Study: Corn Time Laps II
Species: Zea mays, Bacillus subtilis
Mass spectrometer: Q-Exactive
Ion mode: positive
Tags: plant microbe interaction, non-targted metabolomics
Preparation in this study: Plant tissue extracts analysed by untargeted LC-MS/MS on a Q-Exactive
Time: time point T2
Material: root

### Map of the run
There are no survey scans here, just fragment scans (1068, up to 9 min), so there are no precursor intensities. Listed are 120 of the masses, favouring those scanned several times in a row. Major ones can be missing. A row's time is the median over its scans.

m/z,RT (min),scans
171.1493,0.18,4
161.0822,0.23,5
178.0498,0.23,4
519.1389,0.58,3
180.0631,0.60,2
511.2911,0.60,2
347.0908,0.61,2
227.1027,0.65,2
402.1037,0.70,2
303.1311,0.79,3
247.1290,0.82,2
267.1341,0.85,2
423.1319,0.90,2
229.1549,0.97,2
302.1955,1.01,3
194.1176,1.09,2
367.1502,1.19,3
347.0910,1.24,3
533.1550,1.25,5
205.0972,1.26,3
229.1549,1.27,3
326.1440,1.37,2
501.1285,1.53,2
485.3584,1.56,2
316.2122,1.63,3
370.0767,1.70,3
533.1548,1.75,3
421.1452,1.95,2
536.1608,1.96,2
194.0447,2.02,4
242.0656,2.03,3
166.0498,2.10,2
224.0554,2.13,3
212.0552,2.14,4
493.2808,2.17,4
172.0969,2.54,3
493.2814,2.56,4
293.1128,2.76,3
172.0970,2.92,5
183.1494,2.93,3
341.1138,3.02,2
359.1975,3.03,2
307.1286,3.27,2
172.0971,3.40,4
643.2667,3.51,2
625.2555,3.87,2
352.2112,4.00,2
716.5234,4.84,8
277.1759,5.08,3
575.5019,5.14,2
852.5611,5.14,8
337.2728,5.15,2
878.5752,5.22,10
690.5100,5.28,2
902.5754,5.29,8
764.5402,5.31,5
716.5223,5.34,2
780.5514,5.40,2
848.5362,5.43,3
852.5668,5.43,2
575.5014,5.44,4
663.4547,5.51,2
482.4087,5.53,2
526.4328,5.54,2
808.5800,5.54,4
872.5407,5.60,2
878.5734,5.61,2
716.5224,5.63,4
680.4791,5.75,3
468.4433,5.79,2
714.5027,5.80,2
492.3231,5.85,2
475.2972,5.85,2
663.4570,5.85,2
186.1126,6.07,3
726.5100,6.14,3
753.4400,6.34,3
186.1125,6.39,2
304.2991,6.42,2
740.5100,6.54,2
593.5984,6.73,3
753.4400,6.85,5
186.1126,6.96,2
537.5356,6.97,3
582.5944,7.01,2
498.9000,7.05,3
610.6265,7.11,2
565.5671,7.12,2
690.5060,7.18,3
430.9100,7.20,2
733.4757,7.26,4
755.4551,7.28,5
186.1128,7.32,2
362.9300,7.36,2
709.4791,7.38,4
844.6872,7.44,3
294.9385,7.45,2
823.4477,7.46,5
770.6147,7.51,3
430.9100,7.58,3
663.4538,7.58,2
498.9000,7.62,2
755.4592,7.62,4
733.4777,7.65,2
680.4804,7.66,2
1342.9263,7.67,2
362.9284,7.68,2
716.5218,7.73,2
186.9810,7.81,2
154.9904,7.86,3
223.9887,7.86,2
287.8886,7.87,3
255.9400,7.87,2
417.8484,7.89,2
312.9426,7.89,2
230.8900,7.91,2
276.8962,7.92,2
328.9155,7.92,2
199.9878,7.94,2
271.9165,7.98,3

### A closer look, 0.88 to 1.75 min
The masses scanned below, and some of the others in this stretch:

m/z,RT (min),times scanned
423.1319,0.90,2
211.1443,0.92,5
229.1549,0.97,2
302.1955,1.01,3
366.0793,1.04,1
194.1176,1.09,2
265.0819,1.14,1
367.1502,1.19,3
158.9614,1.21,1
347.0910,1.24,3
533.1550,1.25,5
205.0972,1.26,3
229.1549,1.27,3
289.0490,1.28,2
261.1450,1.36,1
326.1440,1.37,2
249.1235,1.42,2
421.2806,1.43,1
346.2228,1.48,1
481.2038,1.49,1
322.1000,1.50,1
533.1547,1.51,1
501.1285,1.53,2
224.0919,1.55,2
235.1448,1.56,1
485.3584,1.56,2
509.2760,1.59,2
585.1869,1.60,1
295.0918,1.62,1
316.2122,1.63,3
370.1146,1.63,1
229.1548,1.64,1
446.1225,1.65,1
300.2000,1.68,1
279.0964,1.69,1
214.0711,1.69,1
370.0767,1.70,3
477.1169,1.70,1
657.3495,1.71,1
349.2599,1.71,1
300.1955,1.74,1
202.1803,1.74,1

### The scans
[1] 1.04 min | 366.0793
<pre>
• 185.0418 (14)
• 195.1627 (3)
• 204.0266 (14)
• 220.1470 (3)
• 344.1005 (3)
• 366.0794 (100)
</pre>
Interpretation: Ion C14H17NNaO9+, likely [M+Na]+ of C14H17NO9; structure open.
Peak formulas, by exact mass: 185.0418 C6H10NaO5+; 204.0266 C8H7NNaO4+; 366.0794 C14H17NNaO9+ (precursor)
Candidates for C14H17NO9 [M+Na]+, with the chance of each: DIBOA + O-Hex, O=C1C(OC2OC(CO)C(O)C(O)C2O)Oc2ccccc2N1O, p=0.42; O=C1C(O)Oc2ccccc2N1OC1OC(CO)C(O)C(O)C1O, p=0.04; something else, p=0.54

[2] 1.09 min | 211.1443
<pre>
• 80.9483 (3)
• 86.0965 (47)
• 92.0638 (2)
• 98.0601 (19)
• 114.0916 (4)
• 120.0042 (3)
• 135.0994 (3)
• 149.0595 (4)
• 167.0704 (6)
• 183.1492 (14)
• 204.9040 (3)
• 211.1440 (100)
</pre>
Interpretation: Tentatively Cyclo(proline-leucine), CC(C)CC1NC(=O)C2CCCN2C1=O or a related isomer (C11H18N2O2, [M+H]+). Class: Carboxylic acids and derivatives.
Peak formulas, by exact mass: 86.0965 C5H12N+; 98.0601 C5H8NO+; 114.0916 C6H12NO+ loss of C5H7NO; 183.1492 C10H19N2O+ loss of CO; 211.1440 C11H19N2O2+ (precursor)

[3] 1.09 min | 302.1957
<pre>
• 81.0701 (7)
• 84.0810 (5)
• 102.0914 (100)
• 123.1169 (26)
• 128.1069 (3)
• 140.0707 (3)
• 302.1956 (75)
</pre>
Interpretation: [M+H]+ of C15H27NO5; best candidate, uncertain: CC1(C)CC(OC(=O)CCC(=O)O)CC(C)(C)N1CCO.
Peak formulas, by exact mass: 81.0701 C6H9+; 84.0810 C5H10N+; 102.0914 C5H12NO+; 123.1169 C9H15+; 302.1956 C15H28NO5+ (precursor)
Candidates for C15H27NO5 [M+H]+, with the chance of each: CC1(C)CC(OC(=O)CCC(=O)O)CC(C)(C)N1CCO, p=0.66; CC1(C)CC(O)CC(C)(C)N1CCOC(=O)CCC(=O)O, p=0.05; CCON1C(C)(C)CC(OC(=O)CCC(=O)O)CC1(C)C, p=0.04; CC(O)N1C(C)(C)CC(OC(=O)CCC(=O)O)CC1(C)C, p=0.03; something else, p=0.22

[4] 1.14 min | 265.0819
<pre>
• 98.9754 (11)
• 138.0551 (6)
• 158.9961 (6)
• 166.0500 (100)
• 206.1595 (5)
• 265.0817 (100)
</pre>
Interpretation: Ion C12H13N2O5+, likely [M+H]+ of C12H12N2O5; structure open.
Peak formulas, by exact mass: 138.0551 C7H8NO2+; 166.0500 C8H8NO3+ loss of C4H5NO2; 265.0817 C12H13N2O5+ (precursor)

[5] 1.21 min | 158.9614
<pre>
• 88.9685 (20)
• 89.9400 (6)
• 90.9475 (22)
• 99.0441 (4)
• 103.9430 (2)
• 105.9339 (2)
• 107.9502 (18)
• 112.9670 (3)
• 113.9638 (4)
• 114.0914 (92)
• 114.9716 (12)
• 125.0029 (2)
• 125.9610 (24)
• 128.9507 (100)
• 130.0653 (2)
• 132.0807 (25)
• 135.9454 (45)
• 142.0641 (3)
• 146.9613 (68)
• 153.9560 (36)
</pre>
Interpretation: Likely salt cluster ion.

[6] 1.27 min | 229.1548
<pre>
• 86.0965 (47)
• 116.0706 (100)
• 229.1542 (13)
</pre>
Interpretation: Tentatively H-Ile-Pro-OH, CCC(C)C(N)C(=O)N1CCCC1C(=O)O or a related isomer (C11H20N2O3, [M+H]+). Class: Carboxylic acids and derivatives.
Peak formulas, by exact mass: 86.0965 C5H12N+; 116.0706 C5H10NO2+; 229.1542 C11H21N2O3+ (precursor)
Candidates for C11H20N2O3 [M+H]+, with the chance of each: H-Ile-Pro-OH, CCC(C)C(N)C(=O)N1CCCC1C(=O)O, p=0.40; Leucylproline, CC(C)CC(N)C(=O)N1CCCC1C(=O)O, p=0.13; something else, p=0.47

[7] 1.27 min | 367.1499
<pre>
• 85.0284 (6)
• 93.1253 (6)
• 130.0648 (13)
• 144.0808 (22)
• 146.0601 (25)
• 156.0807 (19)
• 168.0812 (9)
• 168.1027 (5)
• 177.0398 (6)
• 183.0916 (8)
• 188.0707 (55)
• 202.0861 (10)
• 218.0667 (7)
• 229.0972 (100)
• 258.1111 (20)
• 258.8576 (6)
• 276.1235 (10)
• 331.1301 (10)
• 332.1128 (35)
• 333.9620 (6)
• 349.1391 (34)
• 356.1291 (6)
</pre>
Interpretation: [M+H]+ of C17H22N2O7; probably 1-beta-D-Glucopyranosyl-L-tryptophan, NC(Cc1cn(C2OC(CO)C(O)C(O)C2O)c2ccccc12)C(=O)O or a near isomer.
Peak formulas, by exact mass: 85.0284 C4H5O2+; 130.0648 C9H8N+; 144.0808 C10H10N+; 146.0601 C9H8NO+; 156.0807 C11H10N+; 168.0812 C12H10N+; 168.1027 C9H14NO2+; 177.0398 C6H9O6+; 183.0916 C12H11N2+; 188.0707 C11H10NO2+; 202.0861 C12H12NO2+; 218.0667 C8H12NO6+; 229.0972 C13H13N2O2+; 258.1111 C12H18O6+•; 276.1235 C15H18NO4+ loss of C2H5NO3; 331.1301 C17H19N2O5+ loss of 2 H2O; 332.1128 C17H18NO6+ loss of H2O + NH3; 349.1391 C17H21N2O6+ loss of H2O

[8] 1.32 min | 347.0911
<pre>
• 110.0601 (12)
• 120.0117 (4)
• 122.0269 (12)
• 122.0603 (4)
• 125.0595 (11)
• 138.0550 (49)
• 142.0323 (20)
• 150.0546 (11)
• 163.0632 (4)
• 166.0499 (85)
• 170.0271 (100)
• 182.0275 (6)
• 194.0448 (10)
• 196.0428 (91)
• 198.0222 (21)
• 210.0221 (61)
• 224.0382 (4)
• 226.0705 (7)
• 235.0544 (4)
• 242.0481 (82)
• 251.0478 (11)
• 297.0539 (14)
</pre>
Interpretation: Ion C13H19N2O7S+, likely [M+H]+ of C13H18N2O7S; structure open.
Peak formulas, by exact mass: 110.0601 C6H8NO+; 122.0269 C3H8NO2S+; 125.0595 C7H9O2+; 138.0550 C7H8NO2+; 142.0323 C6H8NOS+; 150.0546 C8H8NO2+; 166.0499 C8H8NO3+; 170.0271 C7H8NO2S+; 182.0275 C8H8NO2S+; 194.0448 C9H8NO4+; 196.0428 C9H10NO2S+; 198.0222 C8H8NO3S+; 210.0221 C9H8NO3S+; 226.0705 C10H12NO5+; 235.0544 C11H11N2O2S+; 242.0481 C10H12NO4S+; 251.0478 C11H11N2O3S+; 297.0539 C12H13N2O5S+

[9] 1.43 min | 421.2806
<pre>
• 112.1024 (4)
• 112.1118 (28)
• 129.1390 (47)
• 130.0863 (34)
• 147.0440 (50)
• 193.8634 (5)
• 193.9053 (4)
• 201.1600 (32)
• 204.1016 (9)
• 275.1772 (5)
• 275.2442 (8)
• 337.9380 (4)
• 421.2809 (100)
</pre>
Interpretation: Ion C22H37N4O4+, likely [M+H]+ of C22H36N4O4; structure open.
Peak formulas, by exact mass: 112.1118 C7H14N+; 129.1390 C7H17N2+; 130.0863 C6H12NO2+; 147.0440 C9H7O2+; 201.1600 C10H21N2O2+; 204.1016 C12H14NO2+; 275.2442 C13H31N4O2+; 421.2809 C22H37N4O4+ (precursor)

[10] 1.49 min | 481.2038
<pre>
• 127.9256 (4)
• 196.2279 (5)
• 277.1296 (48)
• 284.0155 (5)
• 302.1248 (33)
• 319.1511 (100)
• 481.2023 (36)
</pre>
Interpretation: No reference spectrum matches. Ranked ion formulas (unconfirmed): C19H33N2O12+ 0.34. Precursor loses C6H10O5 to 319.1511.

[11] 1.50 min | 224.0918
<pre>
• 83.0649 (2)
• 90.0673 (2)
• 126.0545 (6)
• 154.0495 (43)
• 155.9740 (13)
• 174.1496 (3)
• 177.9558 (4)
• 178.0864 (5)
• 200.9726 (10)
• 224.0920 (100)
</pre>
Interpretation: Ion formula probably C11H14NO4+. This scan alone may not settle the call.
Peak formulas, by exact mass: 126.0545 C6H8NO2+ loss of C5H6O2; 154.0495 C7H8NO3+ loss of C4H6O; 178.0864 C10H12NO2+ loss of CH2O2; 224.0920 C11H14NO4+ (precursor)

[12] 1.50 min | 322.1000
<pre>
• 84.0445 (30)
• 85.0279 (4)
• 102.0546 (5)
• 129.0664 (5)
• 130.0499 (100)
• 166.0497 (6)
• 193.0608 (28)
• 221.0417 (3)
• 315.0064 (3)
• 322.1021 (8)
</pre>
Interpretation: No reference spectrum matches. Formula: undetermined. Low-mass fragments fit 130.0499 C5H8NO3+, 84.0445 C4H6NO+.

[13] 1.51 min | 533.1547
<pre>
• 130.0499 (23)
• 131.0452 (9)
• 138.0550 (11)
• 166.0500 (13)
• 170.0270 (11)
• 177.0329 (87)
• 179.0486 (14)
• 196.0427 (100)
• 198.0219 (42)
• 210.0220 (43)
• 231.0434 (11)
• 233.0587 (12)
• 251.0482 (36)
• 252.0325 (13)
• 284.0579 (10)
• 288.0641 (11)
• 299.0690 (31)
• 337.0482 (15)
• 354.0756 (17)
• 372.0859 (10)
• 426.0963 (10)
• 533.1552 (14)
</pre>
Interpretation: Ion C20H29N4O11S+, likely [M+H]+ of C20H28N4O11S; structure open. Class: Carboxylic acids and derivatives.
Peak formulas, by exact mass: 130.0499 C5H8NO3+; 131.0452 C4H7N2O3+; 138.0550 C7H8NO2+; 166.0500 C8H8NO3+; 170.0270 C7H8NO2S+; 196.0427 C9H10NO2S+; 198.0219 C8H8NO3S+; 210.0220 C9H8NO3S+; 252.0325 C11H10NO4S+; 284.0579 C12H14NO5S+; 288.0641 C10H14N3O5S+; 299.0690 C12H15N2O5S+; 337.0482 C14H13N2O6S+; 354.0756 C14H16N3O6S+; 372.0859 C14H18N3O7S+; 426.0963 C17H20N3O8S+; 533.1552 C20H29N4O11S+ (precursor)

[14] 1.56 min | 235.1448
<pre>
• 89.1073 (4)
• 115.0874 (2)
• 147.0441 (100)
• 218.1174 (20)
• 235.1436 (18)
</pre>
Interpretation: [M+H]+ of C13H18N2O2, probably Coumaroyl putrescin, NCCCCNC(=O)C=Cc1ccc(O)cc1. Class: Cinnamic acids and derivatives.
Peak formulas, by exact mass: 89.1073 C4H13N2+ (piece *NCCCCN); 147.0441 C9H7O2+ coumaroyl acylium; 218.1174 C13H16NO2+ loss of NH3; 235.1436 C13H19N2O2+ (precursor)
Candidates for C13H18N2O2 [M+H]+, with the chance of each: Coumaroyl putrescin, NCCCCNC(=O)C=Cc1ccc(O)cc1, p=0.88; something else, p=0.12

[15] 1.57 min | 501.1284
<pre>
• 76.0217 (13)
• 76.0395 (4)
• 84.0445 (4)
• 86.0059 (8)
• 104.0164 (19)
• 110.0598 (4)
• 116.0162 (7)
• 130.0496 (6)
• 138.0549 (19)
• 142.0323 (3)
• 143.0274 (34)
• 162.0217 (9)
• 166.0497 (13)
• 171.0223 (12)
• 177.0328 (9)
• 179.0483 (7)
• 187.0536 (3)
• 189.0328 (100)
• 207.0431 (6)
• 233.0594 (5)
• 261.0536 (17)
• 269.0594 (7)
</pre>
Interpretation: Ion formula probably C19H25N4O10S+.
Peak formulas, by exact mass: 76.0217 C2H6NS+; 76.0395 C2H6NO2+; 86.0059 C3H4NS+; 104.0164 C3H6NOS+; 110.0598 C6H8NO+; 116.0162 C4H6NOS+; 130.0496 C5H8NO3+; 138.0549 C7H8NO2+; 143.0274 C5H7N2OS+; 162.0217 C5H8NO3S+; 166.0497 C8H8NO3+

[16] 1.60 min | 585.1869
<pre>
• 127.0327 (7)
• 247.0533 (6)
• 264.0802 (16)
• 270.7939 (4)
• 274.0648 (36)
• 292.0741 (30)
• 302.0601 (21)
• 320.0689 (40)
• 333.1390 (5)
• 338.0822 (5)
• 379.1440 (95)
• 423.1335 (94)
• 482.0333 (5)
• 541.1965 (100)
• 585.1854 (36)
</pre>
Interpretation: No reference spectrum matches. Ranked ion formulas (unconfirmed): C32H29N2O9+ 0.14. Precursor loses CO2 to 541.1965, C6H10O5 to 423.1335.

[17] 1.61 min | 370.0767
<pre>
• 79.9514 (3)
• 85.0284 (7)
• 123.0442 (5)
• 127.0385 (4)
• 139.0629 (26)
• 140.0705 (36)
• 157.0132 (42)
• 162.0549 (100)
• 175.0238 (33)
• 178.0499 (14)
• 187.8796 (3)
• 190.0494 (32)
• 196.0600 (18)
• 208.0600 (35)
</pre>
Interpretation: Ion formula probably C15H16NO10+. This scan alone may not settle the call.
Peak formulas, by exact mass: 85.0284 C4H5O2+; 123.0442 C7H7O2+; 139.0629 C7H9NO2+•; 140.0705 C7H10NO2+; 157.0132 C6H5O5+; 162.0549 C9H8NO2+; 175.0238 C6H7O6+; 178.0499 C9H8NO3+; 190.0494 C10H8NO3+; 196.0600 C9H10NO4+; 208.0600 C10H10NO4+

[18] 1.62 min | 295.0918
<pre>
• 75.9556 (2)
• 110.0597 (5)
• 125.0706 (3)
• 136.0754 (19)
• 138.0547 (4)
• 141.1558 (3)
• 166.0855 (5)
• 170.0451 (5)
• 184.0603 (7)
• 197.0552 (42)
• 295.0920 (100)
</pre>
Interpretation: The ion is C13H15N2O6+. This scan alone may not settle the call.
Peak formulas, by exact mass: 110.0597 C6H8NO+; 125.0706 C6H9N2O+; 136.0754 C8H10NO+; 138.0547 C7H8NO2+; 166.0855 C9H12NO2+; 170.0451 C7H8NO4+; 184.0603 C8H10NO4+; 197.0552 C8H9N2O4+ loss of C5H6O2; 295.0920 C13H15N2O6+ (precursor)

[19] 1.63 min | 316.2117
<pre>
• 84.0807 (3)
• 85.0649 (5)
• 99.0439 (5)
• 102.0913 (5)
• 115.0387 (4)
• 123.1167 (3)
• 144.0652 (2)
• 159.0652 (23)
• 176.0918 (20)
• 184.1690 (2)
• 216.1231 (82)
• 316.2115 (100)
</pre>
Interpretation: [M+H]+ of C16H29NO5; best candidate, uncertain: COC(=O)CCC(=O)OCCN1C(C)(C)CC(O)CC1(C)C.
Peak formulas, by exact mass: 85.0649 C5H9O+; 99.0439 C5H7O2+; 102.0913 C5H12NO+; 115.0387 C5H7O3+; 159.0652 C7H11O4+; 176.0918 C7H14NO4+; 216.1231 C10H18NO4+; 316.2115 C16H30NO5+ (precursor)
Candidates for C16H29NO5 [M+H]+, with the chance of each: COC(=O)CCC(=O)OCCN1C(C)(C)CC(O)CC1(C)C, p=0.66; C=C(CC(=O)OC)OOCCN1C(C)(C)CC(O)CC1(C)C, p=0.06; COC(=O)CCC(=O)OCCN1C(C)(C)CCC(O)C1(C)C, p=0.03; something else, p=0.25

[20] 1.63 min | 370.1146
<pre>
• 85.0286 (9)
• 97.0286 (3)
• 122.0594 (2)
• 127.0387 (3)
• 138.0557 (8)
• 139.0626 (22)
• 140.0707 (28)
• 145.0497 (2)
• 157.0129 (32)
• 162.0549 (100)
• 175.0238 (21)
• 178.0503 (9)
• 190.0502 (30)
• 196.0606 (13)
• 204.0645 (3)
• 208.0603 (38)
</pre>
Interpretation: Ion C16H20NO9+, likely [M+H]+ of C16H19NO9; structure open.
Peak formulas, by exact mass: 85.0286 C4H5O2+; 138.0557 C7H8NO2+; 139.0626 C7H9NO2+•; 140.0707 C7H10NO2+; 157.0129 C6H5O5+; 162.0549 C9H8NO2+; 175.0238 C6H7O6+; 178.0503 C9H8NO3+; 190.0502 C10H8NO3+; 196.0606 C9H10NO4+; 208.0603 C10H10NO4+

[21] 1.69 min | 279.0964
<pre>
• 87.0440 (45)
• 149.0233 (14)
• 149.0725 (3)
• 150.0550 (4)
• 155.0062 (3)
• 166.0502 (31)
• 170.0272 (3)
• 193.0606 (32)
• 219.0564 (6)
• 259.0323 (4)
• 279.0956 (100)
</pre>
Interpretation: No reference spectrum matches. Ranked ion formulas (unconfirmed): C13H15N2O5+ 0.16. Low-mass fragments fit 87.0440 C4H7O2+.

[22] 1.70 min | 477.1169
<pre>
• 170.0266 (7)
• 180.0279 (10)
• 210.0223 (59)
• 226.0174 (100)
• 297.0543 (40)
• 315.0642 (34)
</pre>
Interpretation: Ion C18H25N2O11S+, likely [M+H]+ of C18H24N2O11S; structure open.
Peak formulas, by exact mass: 170.0266 C7H8NO2S+; 210.0223 C9H8NO3S+; 226.0174 C9H8NO4S+; 297.0543 C12H13N2O5S+; 315.0642 C12H15N2O6S+

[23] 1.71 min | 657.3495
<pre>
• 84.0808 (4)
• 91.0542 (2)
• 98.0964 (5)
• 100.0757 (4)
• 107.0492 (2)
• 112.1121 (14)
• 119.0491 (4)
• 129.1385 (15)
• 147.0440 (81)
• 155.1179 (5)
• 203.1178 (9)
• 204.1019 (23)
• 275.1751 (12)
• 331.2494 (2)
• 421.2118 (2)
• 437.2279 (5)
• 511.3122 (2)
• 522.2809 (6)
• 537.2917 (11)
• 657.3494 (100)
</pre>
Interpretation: Ion formula probably C34H49N4O9+.
Peak formulas, by exact mass: 84.0808 C5H10N+; 98.0964 C6H12N+; 100.0757 C5H10NO+; 112.1121 C7H14N+; 119.0491 C8H7O+; 129.1385 C7H17N2+; 147.0440 C9H7O2+; 155.1179 C8H15N2O+; 203.1178 C12H15N2O+; 204.1019 C12H14NO2+; 275.1751 C16H23N2O2+; 437.2279 C22H33N2O7+; 522.2809 C26H40N3O8+; 537.2917 C26H41N4O8+; 657.3494 C34H49N4O9+ (precursor)
Candidates for C34H48N4O9 [M+H]+, with the chance of each: O=C1CC(c2ccc(O)cc2)NCCCNCCCCN(C(=O)C=Cc2ccc(OC3OC(CO)C(O)C(O)C3O)cc2)CCCN1 (in silico), p=0.11; O=C1CC(c2ccc(OC3OC(CO)C(O)C(O)C3O)cc2)NCCCNCCCCN(C(=O)C=Cc2ccc(O)cc2)CCCN1 (in silico), p=0.03; something else, p=0.86

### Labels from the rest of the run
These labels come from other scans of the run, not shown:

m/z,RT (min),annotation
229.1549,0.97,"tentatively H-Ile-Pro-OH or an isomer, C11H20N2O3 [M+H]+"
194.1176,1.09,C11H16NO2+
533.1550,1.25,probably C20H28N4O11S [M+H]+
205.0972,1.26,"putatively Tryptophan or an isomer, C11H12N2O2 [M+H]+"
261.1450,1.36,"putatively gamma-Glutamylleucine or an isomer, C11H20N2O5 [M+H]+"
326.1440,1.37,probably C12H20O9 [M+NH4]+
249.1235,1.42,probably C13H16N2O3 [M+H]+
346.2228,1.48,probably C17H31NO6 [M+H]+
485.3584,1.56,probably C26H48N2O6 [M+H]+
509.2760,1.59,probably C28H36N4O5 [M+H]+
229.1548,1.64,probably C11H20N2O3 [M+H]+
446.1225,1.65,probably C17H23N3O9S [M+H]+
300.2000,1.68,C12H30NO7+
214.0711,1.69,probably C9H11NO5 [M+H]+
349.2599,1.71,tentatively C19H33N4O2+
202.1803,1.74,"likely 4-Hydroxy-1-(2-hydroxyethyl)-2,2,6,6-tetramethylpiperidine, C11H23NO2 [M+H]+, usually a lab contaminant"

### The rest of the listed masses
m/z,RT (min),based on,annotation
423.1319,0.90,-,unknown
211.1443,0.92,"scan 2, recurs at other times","tentatively Cyclo(proline-leucine) or an isomer, C11H18N2O2 [M+H]+ (perhaps background, or a peak's tail)"
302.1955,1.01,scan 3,"tentatively CC1(C)CC(OC(=O)CCC(=O)O)CC(C)(C)N1CCO, C15H27NO5 [M+H]+, usually a lab contaminant"
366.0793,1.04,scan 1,probably C14H17NO9 [M+Na]+
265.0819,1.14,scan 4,probably C12H12N2O5 [M+H]+
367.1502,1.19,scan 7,"likely 1-beta-D-Glucopyranosyl-L-tryptophan or an isomer, C17H22N2O7 [M+H]+"
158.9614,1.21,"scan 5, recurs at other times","probably a salt cluster ion (perhaps background, or a peak's tail)"
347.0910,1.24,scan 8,probably C13H18N2O7S [M+H]+
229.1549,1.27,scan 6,"tentatively H-Ile-Pro-OH or an isomer, C11H20N2O3 [M+H]+"
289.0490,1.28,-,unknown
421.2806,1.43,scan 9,probably C22H36N4O4 [M+H]+
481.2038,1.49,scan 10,unknown
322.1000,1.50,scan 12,unknown
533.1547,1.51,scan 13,probably C20H28N4O11S [M+H]+
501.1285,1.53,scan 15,tentatively C19H25N4O10S+
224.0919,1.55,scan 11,tentatively C11H14NO4+
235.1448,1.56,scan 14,"likely Coumaroyl putrescin, C13H18N2O2 [M+H]+"
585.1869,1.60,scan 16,unknown
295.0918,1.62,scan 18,probably C13H15N2O6+
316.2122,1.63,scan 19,"tentatively COC(=O)CCC(=O)OCCN1C(C)(C)CC(O)CC1(C)C, C16H29NO5 [M+H]+, usually a lab contaminant"
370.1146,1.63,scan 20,probably C16H19NO9 [M+H]+
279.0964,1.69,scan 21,unknown
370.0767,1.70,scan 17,tentatively C15H16NO10+
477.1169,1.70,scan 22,probably C18H24N2O11S [M+H]+
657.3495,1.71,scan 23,tentatively C34H49N4O9+
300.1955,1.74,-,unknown